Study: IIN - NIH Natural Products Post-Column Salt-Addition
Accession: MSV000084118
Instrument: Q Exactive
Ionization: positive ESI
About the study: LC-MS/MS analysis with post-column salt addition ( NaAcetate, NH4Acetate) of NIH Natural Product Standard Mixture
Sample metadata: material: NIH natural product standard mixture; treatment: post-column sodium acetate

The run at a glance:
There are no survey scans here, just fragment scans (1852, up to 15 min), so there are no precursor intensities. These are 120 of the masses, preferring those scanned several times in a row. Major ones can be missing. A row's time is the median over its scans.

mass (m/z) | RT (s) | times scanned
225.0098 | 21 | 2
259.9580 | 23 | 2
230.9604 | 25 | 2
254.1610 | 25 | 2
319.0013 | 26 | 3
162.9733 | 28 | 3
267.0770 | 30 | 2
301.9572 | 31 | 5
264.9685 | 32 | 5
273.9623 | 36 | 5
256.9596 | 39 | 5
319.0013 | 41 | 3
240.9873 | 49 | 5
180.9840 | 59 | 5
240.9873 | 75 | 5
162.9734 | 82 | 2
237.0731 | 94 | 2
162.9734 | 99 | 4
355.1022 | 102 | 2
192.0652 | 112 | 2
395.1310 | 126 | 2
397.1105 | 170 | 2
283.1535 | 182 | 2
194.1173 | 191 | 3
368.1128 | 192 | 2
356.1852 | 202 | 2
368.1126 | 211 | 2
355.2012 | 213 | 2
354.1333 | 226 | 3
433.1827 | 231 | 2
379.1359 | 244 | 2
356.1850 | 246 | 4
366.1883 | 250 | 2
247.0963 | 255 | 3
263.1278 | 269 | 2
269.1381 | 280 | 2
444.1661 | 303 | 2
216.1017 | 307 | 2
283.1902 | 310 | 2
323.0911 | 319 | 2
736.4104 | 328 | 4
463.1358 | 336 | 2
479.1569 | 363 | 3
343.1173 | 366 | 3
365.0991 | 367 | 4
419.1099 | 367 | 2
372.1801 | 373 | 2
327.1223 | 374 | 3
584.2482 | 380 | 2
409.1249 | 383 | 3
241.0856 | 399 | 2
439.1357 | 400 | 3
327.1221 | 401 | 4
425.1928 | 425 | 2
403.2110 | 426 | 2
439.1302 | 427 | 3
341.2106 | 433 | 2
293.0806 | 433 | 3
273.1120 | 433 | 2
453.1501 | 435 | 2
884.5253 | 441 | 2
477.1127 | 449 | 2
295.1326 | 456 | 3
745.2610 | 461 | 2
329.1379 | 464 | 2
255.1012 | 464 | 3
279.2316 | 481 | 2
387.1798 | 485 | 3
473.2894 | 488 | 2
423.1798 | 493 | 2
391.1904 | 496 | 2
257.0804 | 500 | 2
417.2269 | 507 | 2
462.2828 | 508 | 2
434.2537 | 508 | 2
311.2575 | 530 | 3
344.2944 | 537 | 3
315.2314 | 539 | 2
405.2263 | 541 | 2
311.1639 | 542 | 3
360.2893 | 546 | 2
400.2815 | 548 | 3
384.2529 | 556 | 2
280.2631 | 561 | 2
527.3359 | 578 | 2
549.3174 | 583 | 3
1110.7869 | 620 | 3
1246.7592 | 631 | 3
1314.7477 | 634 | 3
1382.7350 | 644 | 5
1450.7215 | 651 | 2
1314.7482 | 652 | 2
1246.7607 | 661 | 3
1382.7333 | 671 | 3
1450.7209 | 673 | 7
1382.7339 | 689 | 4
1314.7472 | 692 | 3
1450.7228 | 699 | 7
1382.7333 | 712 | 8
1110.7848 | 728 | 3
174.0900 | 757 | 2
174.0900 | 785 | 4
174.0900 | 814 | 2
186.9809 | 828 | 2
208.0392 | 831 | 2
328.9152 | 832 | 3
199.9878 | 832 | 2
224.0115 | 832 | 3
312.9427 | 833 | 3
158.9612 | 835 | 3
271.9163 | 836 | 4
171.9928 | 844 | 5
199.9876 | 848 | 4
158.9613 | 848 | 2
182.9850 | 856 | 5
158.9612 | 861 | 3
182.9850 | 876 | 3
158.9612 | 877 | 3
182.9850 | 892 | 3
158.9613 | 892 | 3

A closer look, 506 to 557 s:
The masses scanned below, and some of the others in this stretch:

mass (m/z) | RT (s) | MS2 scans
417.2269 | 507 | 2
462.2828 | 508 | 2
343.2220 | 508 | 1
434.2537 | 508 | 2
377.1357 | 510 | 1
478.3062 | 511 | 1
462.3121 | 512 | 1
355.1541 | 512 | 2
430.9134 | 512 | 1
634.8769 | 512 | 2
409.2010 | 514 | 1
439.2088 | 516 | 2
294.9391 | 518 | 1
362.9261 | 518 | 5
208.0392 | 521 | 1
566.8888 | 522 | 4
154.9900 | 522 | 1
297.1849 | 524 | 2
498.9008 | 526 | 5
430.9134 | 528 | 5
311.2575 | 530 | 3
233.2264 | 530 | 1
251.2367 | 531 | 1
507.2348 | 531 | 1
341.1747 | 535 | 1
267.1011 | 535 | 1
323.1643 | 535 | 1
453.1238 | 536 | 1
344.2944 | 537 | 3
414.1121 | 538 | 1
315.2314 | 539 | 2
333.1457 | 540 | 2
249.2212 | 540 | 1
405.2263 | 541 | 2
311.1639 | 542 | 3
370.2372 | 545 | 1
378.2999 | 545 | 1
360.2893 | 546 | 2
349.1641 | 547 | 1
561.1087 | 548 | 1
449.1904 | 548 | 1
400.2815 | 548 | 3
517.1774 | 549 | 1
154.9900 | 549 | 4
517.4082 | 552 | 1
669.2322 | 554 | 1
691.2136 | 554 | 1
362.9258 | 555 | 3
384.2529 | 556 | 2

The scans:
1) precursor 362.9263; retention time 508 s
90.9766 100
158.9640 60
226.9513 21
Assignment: Reads as salt cluster ion. Confidence 0.80.

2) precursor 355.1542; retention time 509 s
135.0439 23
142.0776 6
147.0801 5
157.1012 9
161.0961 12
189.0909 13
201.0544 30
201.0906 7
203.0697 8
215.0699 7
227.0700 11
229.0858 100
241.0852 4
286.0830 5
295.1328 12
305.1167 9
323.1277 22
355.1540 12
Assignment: Likely formula C21H22O5 ([M+H]+, ion C21H23O5+). Confidence 0.75. Likely class: Coumarins and derivatives.
Assigned peaks:
- 135.0439 C8H7O2+
- 147.0801 C10H11O+
- 157.1012 C12H13+
- 161.0961 C11H13O+
- 189.0909 C12H13O2+
- 201.0544 C12H9O3+
- 201.0906 C13H13O2+
- 203.0697 C12H11O3+
- 215.0699 C13H11O3+
- 227.0700 C14H11O3+
- 229.0858 C14H13O3+
- 295.1328 C19H19O3+ (C2H4O2 lost)
- 305.1167 C20H17O3+
- 323.1277 C20H19O4+ (CH4O lost)
- 355.1540 precursor

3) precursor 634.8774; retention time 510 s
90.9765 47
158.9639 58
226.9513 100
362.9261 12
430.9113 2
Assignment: Reads as salt cluster ion. Confidence 0.80.

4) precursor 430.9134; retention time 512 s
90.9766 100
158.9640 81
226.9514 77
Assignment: Reads as salt cluster ion. Confidence 0.84.

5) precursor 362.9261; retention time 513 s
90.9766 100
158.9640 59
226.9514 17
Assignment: Reads as salt cluster ion. Confidence 0.94.

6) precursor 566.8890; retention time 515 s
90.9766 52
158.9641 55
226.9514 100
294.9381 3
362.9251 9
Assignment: Reads as salt cluster ion. Confidence 0.80.

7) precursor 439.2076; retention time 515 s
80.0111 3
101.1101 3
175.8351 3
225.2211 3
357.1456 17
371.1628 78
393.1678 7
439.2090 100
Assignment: Best ion formula, uncertain: C24H32NaO6+. Another ion of the same compound would help confirm this.

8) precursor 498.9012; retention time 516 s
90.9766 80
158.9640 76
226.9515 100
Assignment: Reads as salt cluster ion. Confidence 0.96.

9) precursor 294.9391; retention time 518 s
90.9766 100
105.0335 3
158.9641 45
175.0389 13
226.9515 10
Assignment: Reads as salt cluster ion. Confidence 0.80.

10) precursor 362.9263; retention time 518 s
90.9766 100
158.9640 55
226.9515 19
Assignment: Reads as salt cluster ion. Confidence 0.94.

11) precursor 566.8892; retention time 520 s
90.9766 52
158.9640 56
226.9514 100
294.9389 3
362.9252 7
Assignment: Reads as salt cluster ion. Confidence 0.80.

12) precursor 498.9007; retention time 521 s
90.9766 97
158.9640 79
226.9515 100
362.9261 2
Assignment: Reads as salt cluster ion. Confidence 0.96.

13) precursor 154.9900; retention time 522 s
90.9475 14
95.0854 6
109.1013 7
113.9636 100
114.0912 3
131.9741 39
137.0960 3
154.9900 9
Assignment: Probably not a sample metabolite as such: iron adduct ion, FeC4H7N2O+. Confidence 0.92.

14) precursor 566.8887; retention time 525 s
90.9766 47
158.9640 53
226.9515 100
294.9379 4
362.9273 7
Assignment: Reads as salt cluster ion. Confidence 0.80.

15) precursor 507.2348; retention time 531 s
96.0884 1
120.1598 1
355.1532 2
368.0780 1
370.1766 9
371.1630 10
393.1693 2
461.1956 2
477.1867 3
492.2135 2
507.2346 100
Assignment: Best ion formula, uncertain: C28H36NaO7+. Confidence 0.64.
Assigned peaks:
- 355.1532 C21H23O5+
- 370.1766 C22H26O5+•
- 371.1630 C25H23O3+
- 393.1693 C24H25O5+
- 477.1867 C26H30NaO7+ (C2H6 lost)
- 507.2346 precursor
Structure candidates for C28H36O7 [M+Na]+, most likely first:
- Negsehisandrin G, CC=C(C)C(=O)Oc1c(OC)c(OC)cc2c1-c1c(cc(OC)c(OC)c1OC)CC(C)C(C)C2 21%
- CC=C(C=O)COc1c(OC)c(OC)cc2c1-c1c(cc(OC)c(OC)c1OC)CC(C)C(C)C2 (in silico) 3%
- something else 76%

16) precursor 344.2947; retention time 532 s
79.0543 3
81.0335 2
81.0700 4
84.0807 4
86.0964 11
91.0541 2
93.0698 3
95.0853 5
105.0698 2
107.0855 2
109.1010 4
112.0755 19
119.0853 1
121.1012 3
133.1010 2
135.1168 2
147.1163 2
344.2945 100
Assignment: Likely the lipid FA 18:4 amide of piperidine (C23H37NO, [M+H]+). Confidence 0.74.
Assigned peaks:
- 79.0543 C6H7+
- 81.0335 C5H5O+
- 81.0700 C6H9+
- 84.0807 C5H10N+
- 86.0964 C5H12N+
- 91.0541 C7H7+
- 93.0698 C7H9+
- 95.0853 C7H11+
- 105.0698 C8H9+
- 107.0855 C8H11+
- 109.1010 C8H13+
- 112.0755 C6H10NO+
- 119.0853 C9H11+
- 121.1012 C9H13+
- 133.1010 C10H13+
- 135.1168 C10H15+
- 147.1163 C11H15+
- 344.2945 precursor

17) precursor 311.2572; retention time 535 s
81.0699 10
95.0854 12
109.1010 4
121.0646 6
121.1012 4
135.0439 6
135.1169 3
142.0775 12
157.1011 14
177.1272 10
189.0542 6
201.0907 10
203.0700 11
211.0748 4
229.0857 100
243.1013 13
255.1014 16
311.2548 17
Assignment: Ion formula C19H35O3+; adduct and structure open. This scan alone may not settle the call. Some main peaks are unassigned, so the spectrum may be mixed.

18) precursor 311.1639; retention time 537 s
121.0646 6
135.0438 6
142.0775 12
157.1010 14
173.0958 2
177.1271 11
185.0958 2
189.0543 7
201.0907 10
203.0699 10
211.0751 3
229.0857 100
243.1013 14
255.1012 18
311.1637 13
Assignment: Level 2: 4-ethenyl-4,10-dimethyl-2-(2-methylprop-1-enyl)-2,3-dihydropyrano[3,2-c]chromen-5-one | C20H22O3 | [M+H]+ | C=CC1(C)CC(C=C(C)C)Oc2c1c(=O)oc1cccc(C)c21.
Assigned peaks:
- 121.0646 C8H9O+
- 135.0438 C8H7O2+
- 142.0775 C11H10+•
- 157.1010 C12H13+
- 173.0958 C12H13O+
- 177.1271 C12H17O+
- 185.0958 C13H13O+
- 189.0543 C11H9O3+
- 201.0907 C13H13O2+
- 203.0699 C12H11O3+
- 211.0751 C14H11O2+
- 229.0857 C14H13O3+ (C6H10 lost)
- 243.1013 C15H15O3+ (C5H8 lost)
- 255.1012 C16H15O3+ (piece *C1CC(C)(C=C)c2c(c3c(C)cccc3oc2=O)O1)
- 311.1637 precursor

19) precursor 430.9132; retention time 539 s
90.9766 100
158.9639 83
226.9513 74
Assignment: Reads as salt cluster ion. Confidence 0.84.

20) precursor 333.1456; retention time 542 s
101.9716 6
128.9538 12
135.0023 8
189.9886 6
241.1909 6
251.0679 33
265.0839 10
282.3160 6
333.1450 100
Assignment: Elutes with scan 18, and together they fit one molecule, C20H22O3, as [M+H]+ there and [M+Na]+ here. The ion is then C20H22NaO3+.

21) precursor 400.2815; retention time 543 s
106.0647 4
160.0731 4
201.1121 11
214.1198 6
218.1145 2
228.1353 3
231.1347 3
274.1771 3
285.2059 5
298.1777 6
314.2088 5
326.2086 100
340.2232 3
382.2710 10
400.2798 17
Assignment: Tentatively the lipid FA 18:3;O2 amide of piperidine (C23H39NO3, [M+Na]+). Another ion of the same compound would help confirm this. Confidence 0.54.
Assigned peaks:
- 201.1121 C11H16NNaO+•
- 214.1198 C12H17NNaO+
- 298.1777 C17H25NNaO2+
- 314.2088 C18H29NNaO2+ (C5H10O lost)
- 326.2086 C19H29NNaO2+ (C4H10O lost)
- 382.2710 C23H37NNaO2+ (H2O lost)
- 400.2798 precursor

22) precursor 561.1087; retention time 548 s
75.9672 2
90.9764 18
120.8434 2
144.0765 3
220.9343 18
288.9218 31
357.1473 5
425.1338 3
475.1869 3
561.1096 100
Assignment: Reads as inorganic or metal-containing ion. Confidence 0.80.

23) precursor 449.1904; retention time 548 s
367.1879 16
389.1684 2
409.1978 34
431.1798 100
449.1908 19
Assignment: Precursor loses H2O to 431.1798. No confident formula. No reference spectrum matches.

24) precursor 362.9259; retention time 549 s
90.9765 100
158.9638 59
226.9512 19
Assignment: Reads as salt cluster ion. Confidence 0.80.

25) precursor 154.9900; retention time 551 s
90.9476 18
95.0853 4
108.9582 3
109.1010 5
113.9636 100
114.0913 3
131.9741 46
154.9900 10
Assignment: Probably not a sample metabolite as such: iron adduct ion, FeC4H7N2O+. Confidence 0.92.

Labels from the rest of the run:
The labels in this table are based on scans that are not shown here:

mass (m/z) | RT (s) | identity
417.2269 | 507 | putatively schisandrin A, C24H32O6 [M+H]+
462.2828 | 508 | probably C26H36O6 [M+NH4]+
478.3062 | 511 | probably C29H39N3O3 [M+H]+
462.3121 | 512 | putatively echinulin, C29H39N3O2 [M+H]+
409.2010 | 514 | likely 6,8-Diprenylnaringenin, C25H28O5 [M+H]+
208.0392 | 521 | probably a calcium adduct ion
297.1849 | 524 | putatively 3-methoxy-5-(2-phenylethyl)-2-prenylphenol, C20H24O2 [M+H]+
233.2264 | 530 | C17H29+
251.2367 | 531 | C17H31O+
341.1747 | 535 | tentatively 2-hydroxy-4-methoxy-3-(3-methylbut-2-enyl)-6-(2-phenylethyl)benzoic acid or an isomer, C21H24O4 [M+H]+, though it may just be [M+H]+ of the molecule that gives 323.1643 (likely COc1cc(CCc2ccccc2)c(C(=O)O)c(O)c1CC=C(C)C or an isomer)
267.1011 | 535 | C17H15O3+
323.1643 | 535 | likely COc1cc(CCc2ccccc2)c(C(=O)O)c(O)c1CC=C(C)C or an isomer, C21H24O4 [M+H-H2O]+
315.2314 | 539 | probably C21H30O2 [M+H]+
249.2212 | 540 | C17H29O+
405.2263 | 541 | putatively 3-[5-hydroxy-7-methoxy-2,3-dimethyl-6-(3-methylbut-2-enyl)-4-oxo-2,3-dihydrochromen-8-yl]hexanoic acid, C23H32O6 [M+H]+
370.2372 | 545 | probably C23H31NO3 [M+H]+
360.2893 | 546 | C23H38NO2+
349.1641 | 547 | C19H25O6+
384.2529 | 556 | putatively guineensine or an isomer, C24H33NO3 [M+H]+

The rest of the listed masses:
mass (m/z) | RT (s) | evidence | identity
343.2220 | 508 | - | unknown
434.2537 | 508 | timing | probably [M+NH4]+ of the molecule that gives 417.2269 (putatively schisandrin A)
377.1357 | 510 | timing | probably [M+Na]+ of the molecule that gives 355.1541 (C21H22O5)
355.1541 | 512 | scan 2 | probably C21H22O5 [M+H]+
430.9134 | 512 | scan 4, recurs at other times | probably a salt cluster ion (perhaps background, or a peak's tail)
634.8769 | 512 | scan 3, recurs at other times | probably a salt cluster ion (perhaps background, or a peak's tail)
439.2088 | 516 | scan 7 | tentatively C24H32NaO6+
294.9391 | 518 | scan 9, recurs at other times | probably a salt cluster ion (perhaps background, or a peak's tail)
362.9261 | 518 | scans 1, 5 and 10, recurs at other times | probably a salt cluster ion (perhaps background, or a peak's tail)
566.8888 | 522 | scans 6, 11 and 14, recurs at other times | probably a salt cluster ion (perhaps background, or a peak's tail)
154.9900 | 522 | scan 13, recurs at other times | probably an iron adduct ion (perhaps background, or a peak's tail)
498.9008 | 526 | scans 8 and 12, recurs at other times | probably a salt cluster ion (perhaps background, or a peak's tail)
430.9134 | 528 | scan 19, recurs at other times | probably a salt cluster ion (perhaps background, or a peak's tail)
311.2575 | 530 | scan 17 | probably C19H35O3+ (the spectrum may be mixed)
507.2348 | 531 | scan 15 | tentatively C28H36NaO7+
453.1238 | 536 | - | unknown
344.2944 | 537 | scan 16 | likely FA 18:4 amide of piperidine, C23H37NO [M+H]+
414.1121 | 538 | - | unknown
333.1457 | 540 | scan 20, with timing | probably [M+Na]+ of the molecule that gives 311.1639 (C20H22O3)
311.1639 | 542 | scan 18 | putatively 4-ethenyl-4,10-dimethyl-2-(2-methylprop-1-enyl)-2,3-dihydropyrano[3,2-c]chromen-5-one, C20H22O3 [M+H]+
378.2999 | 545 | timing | probably [M+H]+ of the molecule that gives 400.2815 (tentatively FA 18:3;O2 amide of piperidine)
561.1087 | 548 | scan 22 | probably an inorganic or metal-containing ion
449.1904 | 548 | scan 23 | unknown
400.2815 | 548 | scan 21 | tentatively FA 18:3;O2 amide of piperidine, C23H39NO3 [M+Na]+
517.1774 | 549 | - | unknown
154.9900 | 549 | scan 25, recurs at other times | probably an iron adduct ion (perhaps background, or a peak's tail)
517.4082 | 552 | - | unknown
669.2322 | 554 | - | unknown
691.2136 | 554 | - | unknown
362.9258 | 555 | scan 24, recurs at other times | probably a salt cluster ion (perhaps background, or a peak's tail)

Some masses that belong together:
- At 507 s, 2 masses probably come from one molecule, putatively schisandrin A (C24H32O6): 417.2269 [M+H]+ and 434.2537 [M+NH4]+.
- At 512 s, 2 masses probably come from one molecule, C21H22O5: 355.1541 [M+H]+ and 377.1357 [M+Na]+.
- At 542 s, 2 masses probably come from one molecule, putatively 4-ethenyl-4,10-dimethyl-2-(2-methylprop-1-enyl)-2,3-dihydropyrano[3,2-c]chromen-5-one (C20H22O3): 311.1639 [M+H]+ and 333.1457 [M+Na]+.
- At 548 s, 2 masses probably come from one molecule, tentatively FA 18:3;O2 amide of piperidine (C23H39NO3): 400.2815 [M+Na]+ and 378.2999 [M+H]+.